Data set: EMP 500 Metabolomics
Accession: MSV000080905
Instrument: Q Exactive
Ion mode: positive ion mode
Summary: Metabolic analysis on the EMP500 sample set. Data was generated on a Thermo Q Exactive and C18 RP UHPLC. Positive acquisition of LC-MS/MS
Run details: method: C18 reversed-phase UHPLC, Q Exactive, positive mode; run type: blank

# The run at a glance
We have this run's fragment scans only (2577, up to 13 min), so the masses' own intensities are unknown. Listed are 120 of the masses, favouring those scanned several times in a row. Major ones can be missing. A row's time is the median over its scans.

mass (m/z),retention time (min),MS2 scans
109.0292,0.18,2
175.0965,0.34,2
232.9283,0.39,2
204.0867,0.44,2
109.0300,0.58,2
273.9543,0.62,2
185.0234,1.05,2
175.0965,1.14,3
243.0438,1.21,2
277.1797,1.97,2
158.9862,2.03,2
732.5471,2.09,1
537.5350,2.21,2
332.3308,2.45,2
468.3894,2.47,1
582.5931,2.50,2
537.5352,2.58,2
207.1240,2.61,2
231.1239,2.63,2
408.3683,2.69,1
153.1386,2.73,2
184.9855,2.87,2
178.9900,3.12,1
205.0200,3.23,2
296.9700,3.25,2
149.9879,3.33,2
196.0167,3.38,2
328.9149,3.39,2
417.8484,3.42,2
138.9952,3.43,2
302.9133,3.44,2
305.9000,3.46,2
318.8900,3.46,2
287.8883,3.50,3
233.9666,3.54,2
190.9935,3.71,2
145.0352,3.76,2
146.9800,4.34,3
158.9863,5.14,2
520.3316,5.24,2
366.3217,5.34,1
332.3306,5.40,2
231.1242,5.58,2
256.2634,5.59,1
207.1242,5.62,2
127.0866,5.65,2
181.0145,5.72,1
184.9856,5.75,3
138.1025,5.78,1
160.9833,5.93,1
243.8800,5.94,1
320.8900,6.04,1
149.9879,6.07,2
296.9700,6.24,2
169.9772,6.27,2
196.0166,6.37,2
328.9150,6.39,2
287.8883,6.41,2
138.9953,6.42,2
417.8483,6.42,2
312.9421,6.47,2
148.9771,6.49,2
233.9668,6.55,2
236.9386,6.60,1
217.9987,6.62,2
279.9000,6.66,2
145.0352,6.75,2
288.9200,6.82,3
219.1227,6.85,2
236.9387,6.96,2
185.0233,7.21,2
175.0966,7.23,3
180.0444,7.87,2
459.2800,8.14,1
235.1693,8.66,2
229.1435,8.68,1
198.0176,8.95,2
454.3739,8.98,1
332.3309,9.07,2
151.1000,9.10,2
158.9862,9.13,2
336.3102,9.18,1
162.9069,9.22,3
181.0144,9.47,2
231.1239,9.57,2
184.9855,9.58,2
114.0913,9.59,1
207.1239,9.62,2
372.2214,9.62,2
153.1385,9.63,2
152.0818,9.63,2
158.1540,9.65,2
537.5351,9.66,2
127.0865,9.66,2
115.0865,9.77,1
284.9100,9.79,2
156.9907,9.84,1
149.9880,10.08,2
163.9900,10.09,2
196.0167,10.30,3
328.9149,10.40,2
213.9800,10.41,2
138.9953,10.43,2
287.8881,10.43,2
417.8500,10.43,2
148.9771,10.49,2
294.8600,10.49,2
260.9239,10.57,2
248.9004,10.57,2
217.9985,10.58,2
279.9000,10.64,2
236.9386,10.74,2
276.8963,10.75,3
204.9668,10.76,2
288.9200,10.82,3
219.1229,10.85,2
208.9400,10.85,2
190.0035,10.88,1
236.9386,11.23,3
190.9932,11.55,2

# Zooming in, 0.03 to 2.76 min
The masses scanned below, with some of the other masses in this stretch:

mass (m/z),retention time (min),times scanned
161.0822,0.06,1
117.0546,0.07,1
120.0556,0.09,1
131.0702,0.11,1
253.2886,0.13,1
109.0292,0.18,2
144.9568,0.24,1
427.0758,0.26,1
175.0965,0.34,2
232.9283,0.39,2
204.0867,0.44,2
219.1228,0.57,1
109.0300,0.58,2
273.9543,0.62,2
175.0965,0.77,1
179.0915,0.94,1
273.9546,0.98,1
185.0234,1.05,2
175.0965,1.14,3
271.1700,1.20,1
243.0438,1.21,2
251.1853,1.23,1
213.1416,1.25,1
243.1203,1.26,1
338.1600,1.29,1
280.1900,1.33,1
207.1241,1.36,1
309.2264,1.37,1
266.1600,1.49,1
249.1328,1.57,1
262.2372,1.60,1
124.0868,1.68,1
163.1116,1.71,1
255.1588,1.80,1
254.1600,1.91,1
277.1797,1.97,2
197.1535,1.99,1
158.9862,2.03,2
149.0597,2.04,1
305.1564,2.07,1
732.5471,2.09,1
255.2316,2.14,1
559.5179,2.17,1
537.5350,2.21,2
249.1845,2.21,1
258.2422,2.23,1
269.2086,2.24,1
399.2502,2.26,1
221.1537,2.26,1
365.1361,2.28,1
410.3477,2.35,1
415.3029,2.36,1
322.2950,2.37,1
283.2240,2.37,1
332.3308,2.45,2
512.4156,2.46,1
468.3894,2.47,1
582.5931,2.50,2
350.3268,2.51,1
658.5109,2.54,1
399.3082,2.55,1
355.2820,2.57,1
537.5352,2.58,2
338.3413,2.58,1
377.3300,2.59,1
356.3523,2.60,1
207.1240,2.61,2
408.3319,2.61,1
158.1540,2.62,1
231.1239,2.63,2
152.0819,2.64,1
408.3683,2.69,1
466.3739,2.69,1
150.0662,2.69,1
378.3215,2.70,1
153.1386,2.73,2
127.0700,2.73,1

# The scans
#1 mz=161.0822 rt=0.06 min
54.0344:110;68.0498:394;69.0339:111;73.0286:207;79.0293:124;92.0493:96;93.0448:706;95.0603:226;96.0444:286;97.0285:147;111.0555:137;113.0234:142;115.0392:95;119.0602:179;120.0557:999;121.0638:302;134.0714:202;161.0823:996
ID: Ion formula C8H9N4+; adduct and structure open. (p = 1.00).
Annotated peaks: m/z 161.0823 precursor; m/z 134.0714 C7H8N3+ (loss of HCN); m/z 121.0638 C6H7N3+•; m/z 120.0557 C6H6N3+ (loss of C2H3N); m/z 119.0602 C7H7N2+ (loss of CH2N2); m/z 95.0603 C5H7N2+ (loss of C3H2N2); m/z 93.0448 C5H5N2+ (loss of C3H4N2); m/z 92.0493 C6H6N+ (loss of C2H3N3); m/z 79.0293 C4H3N2+ (loss of C4H6N2); m/z 68.0498 C4H6N+ (loss of C4H3N3); m/z 54.0344 C3H4N+ (loss of C5H5N3)

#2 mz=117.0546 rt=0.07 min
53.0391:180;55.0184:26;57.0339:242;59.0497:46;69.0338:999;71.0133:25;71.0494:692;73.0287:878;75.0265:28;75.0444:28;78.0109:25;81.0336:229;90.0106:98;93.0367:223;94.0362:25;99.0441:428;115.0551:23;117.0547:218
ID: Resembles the [M+H-H2O]+ spectrum of Monomethyl glutaric acid (COC(=O)CCCC(=O)O, m/z 129.0546); the precursor differs by -C. 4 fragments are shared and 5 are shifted. That gives C5H9O3+. Treat the relationship as a lead only.
Annotated peaks: m/z 117.0547 precursor; m/z 99.0441 C5H7O2+ (loss of H2O); m/z 81.0336 C5H5O+ (loss of 2 H2O); m/z 73.0287 C3H5O2+ (loss of C2H4O); m/z 71.0494 C4H7O+ (loss of CH2O2); m/z 69.0338 C4H5O+ (loss of CH4O2); m/z 59.0497 C3H7O+ (loss of C2H2O2); m/z 57.0339 C3H5O+ (loss of C2H4O2); m/z 55.0184 C3H3O+ (loss of C2H6O2); m/z 53.0391 C4H5+ (loss of CH2O2 + H2O)

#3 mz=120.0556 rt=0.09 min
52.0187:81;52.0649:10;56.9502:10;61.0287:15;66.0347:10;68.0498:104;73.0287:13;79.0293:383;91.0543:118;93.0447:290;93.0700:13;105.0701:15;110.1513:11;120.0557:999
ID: Ion formula C6H6N3+; adduct and structure open. (p = 1.00).
Annotated peaks: m/z 120.0557 precursor; m/z 93.0447 C5H5N2+ (loss of HCN); m/z 79.0293 C4H3N2+ (loss of C2H3N); m/z 52.0187 C3H2N+ (loss of C3H4N2)

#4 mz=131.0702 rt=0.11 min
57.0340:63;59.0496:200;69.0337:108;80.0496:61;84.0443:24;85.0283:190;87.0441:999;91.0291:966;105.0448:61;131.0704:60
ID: Ion formula C6H11O3+; adduct and structure open. (p = 0.99).
Annotated peaks: m/z 131.0704 precursor; m/z 87.0441 C4H7O2+ (loss of C2H4O); m/z 85.0283 C4H5O2+ (loss of C2H6O); m/z 69.0337 C4H5O+ (loss of C2H6O2); m/z 59.0496 C3H7O+ (loss of C3H4O2); m/z 57.0340 C3H5O+ (loss of C3H6O2)

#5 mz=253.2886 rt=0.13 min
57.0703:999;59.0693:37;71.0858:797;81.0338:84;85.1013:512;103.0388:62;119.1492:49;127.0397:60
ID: Ion formula C18H37+; adduct and structure open. (p = 1.00).
Annotated peaks: m/z 85.1013 C6H13+ (loss of C12H24); m/z 71.0858 C5H11+ (loss of C13H26); m/z 57.0703 C4H9+ (loss of C14H28)

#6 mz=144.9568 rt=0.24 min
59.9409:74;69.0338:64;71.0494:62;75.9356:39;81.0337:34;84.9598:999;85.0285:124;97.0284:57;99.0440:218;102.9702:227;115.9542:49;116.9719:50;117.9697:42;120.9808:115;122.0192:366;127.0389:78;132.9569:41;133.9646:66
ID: No confident formula. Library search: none.

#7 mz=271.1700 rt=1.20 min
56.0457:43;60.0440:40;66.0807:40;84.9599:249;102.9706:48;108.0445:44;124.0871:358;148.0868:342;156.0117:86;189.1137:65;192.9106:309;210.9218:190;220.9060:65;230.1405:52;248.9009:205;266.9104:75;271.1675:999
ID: Low-mass fragments fit 124.0871 C6H10N3+, 60.0440 C2H6NO+. No confident formula. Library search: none.

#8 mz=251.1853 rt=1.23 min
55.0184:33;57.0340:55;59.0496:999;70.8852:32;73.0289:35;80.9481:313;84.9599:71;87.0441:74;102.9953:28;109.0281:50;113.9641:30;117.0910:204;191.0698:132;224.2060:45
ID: Tentatively Tetrapropylene glycol, CC(O)COC(C)COC(C)COC(C)CO (C12H26O5, [M+H]+). (p = 0.64). Class: Organooxygen compounds.
Possible structures for C12H26O5 [M+H]+ (probability): Tetrapropylene glycol, CC(O)COC(C)COC(C)COC(C)CO, p=64%; CC(O)COC(C)COCC(C)OCC(C)O, p=3%; none of these, p=33%
Annotated peaks: m/z 117.0910 C6H13O2+ (loss of C6H14O3); m/z 87.0441 C4H7O2+; m/z 59.0496 C3H7O+ (loss of C9H20O4); m/z 57.0340 C3H5O+

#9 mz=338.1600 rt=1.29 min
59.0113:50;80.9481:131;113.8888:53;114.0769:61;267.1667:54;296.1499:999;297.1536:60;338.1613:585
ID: Precursor loses C2H2O to 296.1499. Candidate ion formulas, none certain: C17H24NO6+ 0.28. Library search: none.

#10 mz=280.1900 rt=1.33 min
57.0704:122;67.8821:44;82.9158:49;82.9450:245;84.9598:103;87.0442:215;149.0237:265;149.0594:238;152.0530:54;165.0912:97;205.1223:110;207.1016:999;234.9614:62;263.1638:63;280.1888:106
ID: Ion formula C16H26NO3+; adduct and structure open. (p = 1.00).
Annotated peaks: m/z 280.1888 precursor; m/z 263.1638 C16H23O3+ (loss of NH3); m/z 207.1016 C12H15O3+ (loss of C4H11N); m/z 205.1223 C13H17O2+ (loss of C3H9NO); m/z 165.0912 C10H13O2+ (loss of C6H13NO); m/z 149.0594 C9H9O2+ (loss of C7H17NO); m/z 149.0237 C8H5O3+; m/z 87.0442 C4H7O2+ (loss of C12H19NO); m/z 57.0704 C4H9+

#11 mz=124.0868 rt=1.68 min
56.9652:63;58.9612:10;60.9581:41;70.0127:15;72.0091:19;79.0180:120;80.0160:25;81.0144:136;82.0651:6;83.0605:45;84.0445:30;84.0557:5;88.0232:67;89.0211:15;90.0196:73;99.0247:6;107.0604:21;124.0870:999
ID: Ion formula C6H10N3+; adduct and structure open.

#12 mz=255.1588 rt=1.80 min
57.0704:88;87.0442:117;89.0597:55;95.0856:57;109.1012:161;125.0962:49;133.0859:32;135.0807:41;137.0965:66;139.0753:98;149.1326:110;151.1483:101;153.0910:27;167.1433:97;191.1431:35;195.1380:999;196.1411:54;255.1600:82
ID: C14H23O4+; most likely C14H22O4 as [M+H]+. No structure assigned. (p = 0.90).
Annotated peaks: m/z 255.1600 precursor; m/z 195.1380 C12H19O2+ (loss of C2H4O2); m/z 167.1433 C11H19O+ (loss of C3H4O3); m/z 151.1483 C11H19+ (loss of C3H4O4); m/z 149.1326 C11H17+ (loss of C3H6O4); m/z 139.0753 C8H11O2+ (loss of C6H12O2); m/z 137.0965 C9H13O+ (loss of C5H10O3); m/z 135.0807 C9H11O+ (loss of C5H12O3); m/z 125.0962 C8H13O+ (loss of C6H10O3); m/z 109.1012 C8H13+ (loss of C6H10O4); m/z 95.0856 C7H11+ (loss of C7H12O4); m/z 87.0442 C4H7O2+ (loss of C10H16O2); m/z 57.0704 C4H9+ (loss of C10H14O4)

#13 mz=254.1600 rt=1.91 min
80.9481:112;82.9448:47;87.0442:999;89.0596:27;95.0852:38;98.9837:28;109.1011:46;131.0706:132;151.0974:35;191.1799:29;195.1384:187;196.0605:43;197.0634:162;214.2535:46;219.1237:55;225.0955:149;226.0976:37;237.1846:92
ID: C10H24NO6+; most likely C10H20O6 as [M+NH4]+. No structure assigned. A better scan would help confirm this. (p = 0.84).
Annotated peaks: m/z 219.1237 C10H19O5+ (loss of H2O + NH3); m/z 131.0706 C6H11O3+; m/z 109.1011 C8H13+; m/z 87.0442 C4H7O2+

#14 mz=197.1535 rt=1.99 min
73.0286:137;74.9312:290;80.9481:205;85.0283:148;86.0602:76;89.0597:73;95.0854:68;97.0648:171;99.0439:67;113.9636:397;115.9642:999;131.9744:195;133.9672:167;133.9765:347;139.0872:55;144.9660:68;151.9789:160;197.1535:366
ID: Ion formula probably C12H21O2+. Some main peaks are unassigned, so the spectrum may be mixed.

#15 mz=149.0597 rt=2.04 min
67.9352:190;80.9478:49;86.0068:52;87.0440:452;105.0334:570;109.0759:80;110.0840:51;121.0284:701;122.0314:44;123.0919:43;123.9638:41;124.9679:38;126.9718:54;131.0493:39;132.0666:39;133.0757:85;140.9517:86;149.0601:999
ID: C9H9O2+; most likely C9H8O2 as [M+H]+. No structure assigned. A better scan would help confirm this. (p = 0.85).
Possible structures for C9H8O2 [M+H]+ (probability): Vinyl benzoate, C=COC(=O)c1ccccc1, p=31%; none of these, p=69%
Annotated peaks: m/z 149.0601 precursor; m/z 131.0493 C9H7O+ (loss of H2O); m/z 121.0284 C7H5O2+ (loss of C2H4); m/z 105.0334 C7H5O+ (loss of C2H4O)

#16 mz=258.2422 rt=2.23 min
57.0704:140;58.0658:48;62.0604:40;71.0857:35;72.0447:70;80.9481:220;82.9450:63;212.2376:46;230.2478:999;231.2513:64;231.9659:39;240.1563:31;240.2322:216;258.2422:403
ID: C15H32NO2+; most likely C15H31NO2 as [M+H]+. No structure assigned. (p = 0.91). Class: Carboxylic acids and derivatives.
Possible structures for C15H31NO2 [M+H]+ (probability): CCCCCCCCCCCCN(C=O)CCO (in silico), p=20%; none of these, p=80%
Annotated peaks: m/z 258.2422 precursor; m/z 240.2322 C15H30NO+ (loss of H2O); m/z 230.2478 C14H32NO+ (loss of CO); m/z 212.2376 C14H30N+ (loss of CH2O2); m/z 72.0447 C3H6NO+ (loss of C12H26O); m/z 62.0604 C2H8NO+ (loss of C13H24O); m/z 58.0658 C3H8N+; m/z 57.0704 C4H9+

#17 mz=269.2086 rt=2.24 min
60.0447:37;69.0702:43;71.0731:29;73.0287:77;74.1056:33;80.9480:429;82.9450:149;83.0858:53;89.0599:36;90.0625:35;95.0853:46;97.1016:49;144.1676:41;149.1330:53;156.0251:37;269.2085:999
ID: Low-mass fragments fit 89.0599 C4H9O2+, 69.0702 C5H9+, 60.0447 C2H6NO+. No confident formula. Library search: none.

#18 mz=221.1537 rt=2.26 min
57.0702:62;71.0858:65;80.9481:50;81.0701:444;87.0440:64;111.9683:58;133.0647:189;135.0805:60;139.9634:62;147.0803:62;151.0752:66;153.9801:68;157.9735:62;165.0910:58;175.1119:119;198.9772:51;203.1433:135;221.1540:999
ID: Tentatively 1-(4-ethoxyphenyl)-4-methylpentan-1-one, CCOc1ccc(C(=O)CCC(C)C)cc1 (C14H20O2, [M+H]+). (p = 0.69). Class: Organooxygen compounds.
Possible structures for C14H20O2 [M+H]+ (probability): 1-(4-ethoxyphenyl)-4-methylpentan-1-one, CCOc1ccc(C(=O)CCC(C)C)cc1, p=69%; none of these, p=31%
Annotated peaks: m/z 221.1540 precursor; m/z 203.1433 C14H19O+ (loss of H2O); m/z 175.1119 C12H15O+ (loss of C2H6O); m/z 165.0910 C10H13O2+ (loss of C4H8); m/z 151.0752 C9H11O2+ (loss of C5H10); m/z 147.0803 C10H11O+ (loss of C4H10O); m/z 135.0805 C9H11O+ (loss of C5H10O); m/z 133.0647 C9H9O+ (loss of C5H12O); m/z 87.0440 C4H7O2+ (loss of C10H14); m/z 81.0701 C6H9+ (loss of C8H12O2); m/z 71.0858 C5H11+ (loss of C9H10O2); m/z 57.0702 C4H9+ (loss of C10H12O2)

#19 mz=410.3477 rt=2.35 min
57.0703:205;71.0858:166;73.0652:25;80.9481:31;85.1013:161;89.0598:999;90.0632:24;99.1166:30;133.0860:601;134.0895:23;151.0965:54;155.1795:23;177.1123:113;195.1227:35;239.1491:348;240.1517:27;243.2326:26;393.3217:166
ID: [M+NH4]+ of C21H44O6; a weak lead is 2-[2-[2-[2-(2-undecoxyethoxy)ethoxy]ethoxy]ethoxy]ethanol, CCCCCCCCCCCOCCOCCOCCOCCOCCO or something close to it. (p = 0.53). Class: Organooxygen compounds.
Possible structures for C21H44O6 [M+NH4]+ (probability): 2-[2-[2-[2-(2-undecoxyethoxy)ethoxy]ethoxy]ethoxy]ethanol, CCCCCCCCCCCOCCOCCOCCOCCOCCO, p=35%; CC(C)CCCCCCCCOCCOCCOCCOCCOCCO, p=6%; CCCCCCCC(C)CCOCCOCCOCCOCCOCCO, p=5%; CCC(C)CCCCCCCOCCOCCOCCOCCOCCO, p=5%; none of these, p=49%
Annotated peaks: m/z 393.3217 C21H45O6+ (loss of NH3); m/z 239.1491 C10H23O6+ (loss of C11H25N); m/z 151.0965 C6H15O4+; m/z 85.1013 C6H13+; m/z 71.0858 C5H11+; m/z 57.0703 C4H9+

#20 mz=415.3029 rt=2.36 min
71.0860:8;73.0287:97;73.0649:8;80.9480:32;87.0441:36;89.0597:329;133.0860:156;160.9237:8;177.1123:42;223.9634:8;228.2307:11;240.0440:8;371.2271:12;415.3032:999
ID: Appears at about the same time as scan 19, and the two masses fit one molecule, C21H44O6, as [M+NH4]+ there and [M+Na]+ here. [M+Na]+ of C21H44O6; a weak lead is 2-[2-[2-[2-(2-undecoxyethoxy)ethoxy]ethoxy]ethoxy]ethanol, CCCCCCCCCCCOCCOCCOCCOCCOCCO or something close to it. (p = 0.56). Class: Organooxygen compounds. This ion alone may not settle the call.
Annotated peaks: m/z 415.3032 precursor; m/z 87.0441 C4H7O2+; m/z 73.0287 C3H5O2+

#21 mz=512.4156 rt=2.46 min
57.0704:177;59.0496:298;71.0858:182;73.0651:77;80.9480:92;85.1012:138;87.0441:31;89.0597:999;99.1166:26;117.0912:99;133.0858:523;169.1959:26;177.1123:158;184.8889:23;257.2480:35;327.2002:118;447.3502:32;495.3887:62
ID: Level 3: related to the [M+NH4]+ ion of Polidocanol, CCCCCCCCCCCCOCCOCCOCCOCCOCCOCCOCCOCCOCCO, with -C4H8O2 (-88.0524 Da). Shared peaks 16, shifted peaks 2. Likely C26H54O8, observed as [M+NH4]+. The link is tentative.
Annotated peaks: m/z 495.3887 C26H55O8+ (loss of NH3); m/z 327.2002 C14H31O8+ (loss of C12H27N); m/z 257.2480 C16H33O2+; m/z 177.1123 C8H17O4+; m/z 169.1959 C12H25+; m/z 133.0858 C6H13O3+; m/z 117.0912 C6H13O2+; m/z 99.1166 C7H15+; m/z 89.0597 C4H9O2+; m/z 87.0441 C4H7O2+; m/z 85.1012 C6H13+; m/z 73.0651 C4H9O+; m/z 71.0858 C5H11+; m/z 57.0704 C4H9+

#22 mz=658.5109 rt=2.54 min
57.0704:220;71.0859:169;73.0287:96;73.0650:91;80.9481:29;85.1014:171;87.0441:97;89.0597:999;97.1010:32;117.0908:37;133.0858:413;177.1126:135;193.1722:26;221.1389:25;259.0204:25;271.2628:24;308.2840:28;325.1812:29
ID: [M+NH4]+ of C33H68O11; a weak lead is C13-Alcohol-10-ethoxylate, CCCCCCCCCCCCCOCCOCCOCCOCCOCCOCCOCCOCCOCCOCCO or something close to it. (p = 0.52). Class: Organooxygen compounds.
Possible structures for C33H68O11 [M+NH4]+ (probability): C13-Alcohol-10-ethoxylate, CCCCCCCCCCCCCOCCOCCOCCOCCOCCOCCOCCOCCOCCOCCO, p=38%; CC(C)CCCCCCCCCCOCCOCCOCCOCCOCCOCCOCCOCCOCCOCCO, p=4%; none of these, p=58%
Annotated peaks: m/z 177.1126 C8H17O4+; m/z 133.0858 C6H13O3+; m/z 89.0597 C4H9O2+; m/z 87.0441 C4H7O2+; m/z 85.1014 C6H13+; m/z 73.0650 C4H9O+; m/z 73.0287 C3H5O2+; m/z 71.0859 C5H11+; m/z 57.0704 C4H9+

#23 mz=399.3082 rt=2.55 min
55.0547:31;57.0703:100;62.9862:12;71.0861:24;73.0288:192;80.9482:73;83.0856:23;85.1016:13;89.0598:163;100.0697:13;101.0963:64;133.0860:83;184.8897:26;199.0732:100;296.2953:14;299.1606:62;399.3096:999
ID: C21H44NaO5+; most likely C21H44O5 as [M+Na]+. No structure assigned. (p = 0.91). Class: Organooxygen compounds. This ion alone may not settle the call.
Annotated peaks: m/z 399.3096 precursor; m/z 101.0963 C6H13O+; m/z 85.1016 C6H13+; m/z 83.0856 C6H11+; m/z 73.0288 C3H5O2+; m/z 71.0861 C5H11+; m/z 57.0703 C4H9+; m/z 55.0547 C4H7+

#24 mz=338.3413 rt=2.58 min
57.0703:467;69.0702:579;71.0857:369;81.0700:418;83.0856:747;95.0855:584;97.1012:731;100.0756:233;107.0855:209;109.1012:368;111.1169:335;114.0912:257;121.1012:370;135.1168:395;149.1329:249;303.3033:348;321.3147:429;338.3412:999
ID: Ion formula C22H44NO+; adduct and structure open. (p = 1.00). Class: Fatty Acyls.
Annotated peaks: m/z 338.3412 precursor; m/z 321.3147 C22H41O+ (loss of NH3); m/z 149.1329 C11H17+; m/z 135.1168 C10H15+; m/z 121.1012 C9H13+; m/z 114.0912 C6H12NO+; m/z 111.1169 C8H15+; m/z 109.1012 C8H13+; m/z 107.0855 C8H11+; m/z 100.0756 C5H10NO+; m/z 97.1012 C7H13+; m/z 95.0855 C7H11+; m/z 83.0856 C6H11+; m/z 81.0700 C6H9+; m/z 71.0857 C5H11+; m/z 69.0702 C5H9+; m/z 57.0703 C4H9+

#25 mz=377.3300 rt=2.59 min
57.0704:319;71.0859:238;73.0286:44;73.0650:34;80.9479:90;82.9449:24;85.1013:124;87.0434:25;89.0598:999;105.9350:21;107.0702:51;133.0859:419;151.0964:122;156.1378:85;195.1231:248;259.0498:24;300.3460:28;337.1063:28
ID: Low-mass fragments fit 133.0859 C6H13O3+, 107.0702 C4H11O3+, 89.0598 C4H9O2+, 85.1013 C6H13+, 71.0859 C5H11+, 57.0704 C4H9+. Commonly read as 133.0859 (polyethylene glycol unit), 89.0598 (polyethylene glycol unit), though other structures fit. No confident formula. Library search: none.

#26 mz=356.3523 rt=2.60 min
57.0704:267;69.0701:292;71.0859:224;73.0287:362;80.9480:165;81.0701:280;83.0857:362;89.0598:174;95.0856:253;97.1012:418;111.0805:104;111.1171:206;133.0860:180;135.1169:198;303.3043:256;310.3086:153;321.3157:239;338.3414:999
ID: Level 3: related to FA 22:1, with +H3N (+17.0265 Da). (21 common, 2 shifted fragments) Ion formula C22H46NO2+. The formula is firmer than the structure.
Annotated peaks: m/z 338.3414 C22H44NO+ (loss of H2O); m/z 321.3157 C22H41O+ (loss of H2O + NH3); m/z 303.3043 C22H39+ (loss of 2 H2O + NH3); m/z 135.1169 C10H15+; m/z 111.1171 C8H15+; m/z 111.0805 C7H11O+; m/z 97.1012 C7H13+; m/z 95.0856 C7H11+; m/z 83.0857 C6H11+; m/z 81.0701 C6H9+; m/z 71.0859 C5H11+; m/z 69.0701 C5H9+; m/z 57.0704 C4H9+

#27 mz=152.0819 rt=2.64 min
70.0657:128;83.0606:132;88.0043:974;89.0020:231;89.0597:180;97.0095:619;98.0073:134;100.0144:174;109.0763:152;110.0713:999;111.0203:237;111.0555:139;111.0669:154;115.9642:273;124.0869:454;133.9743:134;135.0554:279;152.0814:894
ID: Ion formula probably C7H10N3O+.

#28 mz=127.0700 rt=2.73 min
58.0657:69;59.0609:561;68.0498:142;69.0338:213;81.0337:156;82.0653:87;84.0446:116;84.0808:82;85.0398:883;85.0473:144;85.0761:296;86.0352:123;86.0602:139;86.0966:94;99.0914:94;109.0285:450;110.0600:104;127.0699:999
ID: No confident formula. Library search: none.

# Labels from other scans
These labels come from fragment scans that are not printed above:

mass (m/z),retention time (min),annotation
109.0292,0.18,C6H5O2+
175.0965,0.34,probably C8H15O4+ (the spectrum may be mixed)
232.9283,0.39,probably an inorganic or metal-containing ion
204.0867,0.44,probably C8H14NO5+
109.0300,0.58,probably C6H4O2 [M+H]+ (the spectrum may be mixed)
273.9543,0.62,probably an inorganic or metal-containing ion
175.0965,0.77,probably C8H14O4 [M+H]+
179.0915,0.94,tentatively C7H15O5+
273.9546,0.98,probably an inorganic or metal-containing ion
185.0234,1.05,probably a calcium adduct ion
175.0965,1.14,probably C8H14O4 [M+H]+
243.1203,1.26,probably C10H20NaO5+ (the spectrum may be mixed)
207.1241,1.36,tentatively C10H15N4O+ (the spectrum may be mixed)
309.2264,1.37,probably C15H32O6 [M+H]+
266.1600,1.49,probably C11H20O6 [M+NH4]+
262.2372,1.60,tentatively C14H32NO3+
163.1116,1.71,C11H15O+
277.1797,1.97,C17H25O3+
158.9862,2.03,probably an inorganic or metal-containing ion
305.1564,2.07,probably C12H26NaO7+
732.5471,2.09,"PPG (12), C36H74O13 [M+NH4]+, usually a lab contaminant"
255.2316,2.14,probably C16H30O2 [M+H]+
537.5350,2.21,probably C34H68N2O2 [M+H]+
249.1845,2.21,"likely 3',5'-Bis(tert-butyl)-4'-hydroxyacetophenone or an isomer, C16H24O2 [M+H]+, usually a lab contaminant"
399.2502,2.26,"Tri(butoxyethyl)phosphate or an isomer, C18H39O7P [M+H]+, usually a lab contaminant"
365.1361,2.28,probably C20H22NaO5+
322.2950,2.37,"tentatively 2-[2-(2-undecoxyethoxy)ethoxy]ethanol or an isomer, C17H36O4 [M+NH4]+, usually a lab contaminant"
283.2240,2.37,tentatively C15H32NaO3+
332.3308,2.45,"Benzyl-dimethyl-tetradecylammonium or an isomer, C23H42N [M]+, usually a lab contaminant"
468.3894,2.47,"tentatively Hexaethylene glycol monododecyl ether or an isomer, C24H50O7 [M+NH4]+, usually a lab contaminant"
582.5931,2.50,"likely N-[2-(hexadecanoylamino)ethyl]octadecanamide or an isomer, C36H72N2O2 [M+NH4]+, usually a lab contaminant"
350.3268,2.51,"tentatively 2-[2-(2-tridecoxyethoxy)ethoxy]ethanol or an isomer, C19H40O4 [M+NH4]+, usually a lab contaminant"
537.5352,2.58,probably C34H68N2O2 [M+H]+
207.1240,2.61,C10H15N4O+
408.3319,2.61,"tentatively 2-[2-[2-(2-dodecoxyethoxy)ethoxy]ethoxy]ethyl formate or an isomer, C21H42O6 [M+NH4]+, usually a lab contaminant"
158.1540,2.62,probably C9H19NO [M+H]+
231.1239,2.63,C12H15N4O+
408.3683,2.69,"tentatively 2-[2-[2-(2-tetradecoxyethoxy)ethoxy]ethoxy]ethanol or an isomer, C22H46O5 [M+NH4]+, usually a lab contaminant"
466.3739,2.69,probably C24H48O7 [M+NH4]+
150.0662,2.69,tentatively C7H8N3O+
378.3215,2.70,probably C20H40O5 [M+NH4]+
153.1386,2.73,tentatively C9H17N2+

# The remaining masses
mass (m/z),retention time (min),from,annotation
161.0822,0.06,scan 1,C8H9N4+
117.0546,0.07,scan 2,C5H9O3+
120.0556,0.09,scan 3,C6H6N3+
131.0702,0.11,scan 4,C6H11O3+
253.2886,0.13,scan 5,C18H37+
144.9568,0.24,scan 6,unlabelled
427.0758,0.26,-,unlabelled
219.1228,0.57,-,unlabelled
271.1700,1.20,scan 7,unlabelled
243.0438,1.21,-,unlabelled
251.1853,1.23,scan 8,"tentatively Tetrapropylene glycol, C12H26O5 [M+H]+, usually a lab contaminant"
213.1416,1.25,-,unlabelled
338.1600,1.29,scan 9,unlabelled
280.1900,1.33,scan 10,C16H26NO3+
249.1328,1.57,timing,probably [M+H]+ of the molecule that gives 266.1600 (C11H20O6)
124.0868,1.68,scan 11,probably C6H10N3+
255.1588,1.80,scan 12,probably C14H22O4 [M+H]+
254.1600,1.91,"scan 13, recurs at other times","probably C10H20O6 [M+NH4]+ (perhaps background, or a peak's tail)"
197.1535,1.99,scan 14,tentatively C12H21O2+ (the spectrum may be mixed)
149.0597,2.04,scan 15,probably C9H8O2 [M+H]+
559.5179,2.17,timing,probably [M+Na]+ of the molecule that gives 537.5350 (C34H68N2O2)
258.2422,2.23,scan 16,probably C15H31NO2 [M+H]+
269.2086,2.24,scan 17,unlabelled
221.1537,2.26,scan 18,"tentatively 1-(4-ethoxyphenyl)-4-methylpentan-1-one, C14H20O2 [M+H]+"
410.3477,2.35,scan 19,"tentatively 2-[2-[2-[2-(2-undecoxyethoxy)ethoxy]ethoxy]ethoxy]ethanol or an isomer, C21H44O6 [M+NH4]+, usually a lab contaminant"
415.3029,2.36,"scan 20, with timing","probably [M+Na]+ of the molecule that gives 410.3477 (C21H44O6), usually a lab contaminant"
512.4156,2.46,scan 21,"probably C26H54O8 [M+NH4]+, in a PEG-type series, so probably a contaminant"
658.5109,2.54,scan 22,"tentatively C13-Alcohol-10-ethoxylate or an isomer, C33H68O11 [M+NH4]+, usually a lab contaminant"
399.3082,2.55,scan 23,probably C21H44O5 [M+Na]+
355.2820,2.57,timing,"probably [M+Na]+ of the molecule that gives 350.3268 (tentatively 2-[2-(2-tridecoxyethoxy)ethoxy]ethanol or an isomer), usually a lab contaminant"
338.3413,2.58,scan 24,C22H44NO+
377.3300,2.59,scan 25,unlabelled
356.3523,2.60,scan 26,C22H46NO2+
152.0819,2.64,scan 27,tentatively C7H10N3O+
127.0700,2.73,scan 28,unlabelled

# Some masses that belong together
- At 1.49 min, 2 masses probably come from one molecule, C11H20O6: 266.1600 [M+NH4]+ and 249.1328 [M+H]+.
- At 2.21 min, 2 masses probably come from one molecule, C34H68N2O2: 537.5350 [M+H]+ and 559.5179 [M+Na]+.
- At 2.35 min, 2 masses probably come from one molecule, tentatively 2-[2-[2-[2-(2-undecoxyethoxy)ethoxy]ethoxy]ethoxy]ethanol or an isomer (C21H44O6), usually a lab contaminant: 410.3477 [M+NH4]+ and 415.3029 [M+Na]+.
- At 2.51 min, 2 masses probably come from one molecule, tentatively 2-[2-(2-tridecoxyethoxy)ethoxy]ethanol or an isomer (C19H40O4), usually a lab contaminant: 350.3268 [M+NH4]+ and 355.2820 [M+Na]+.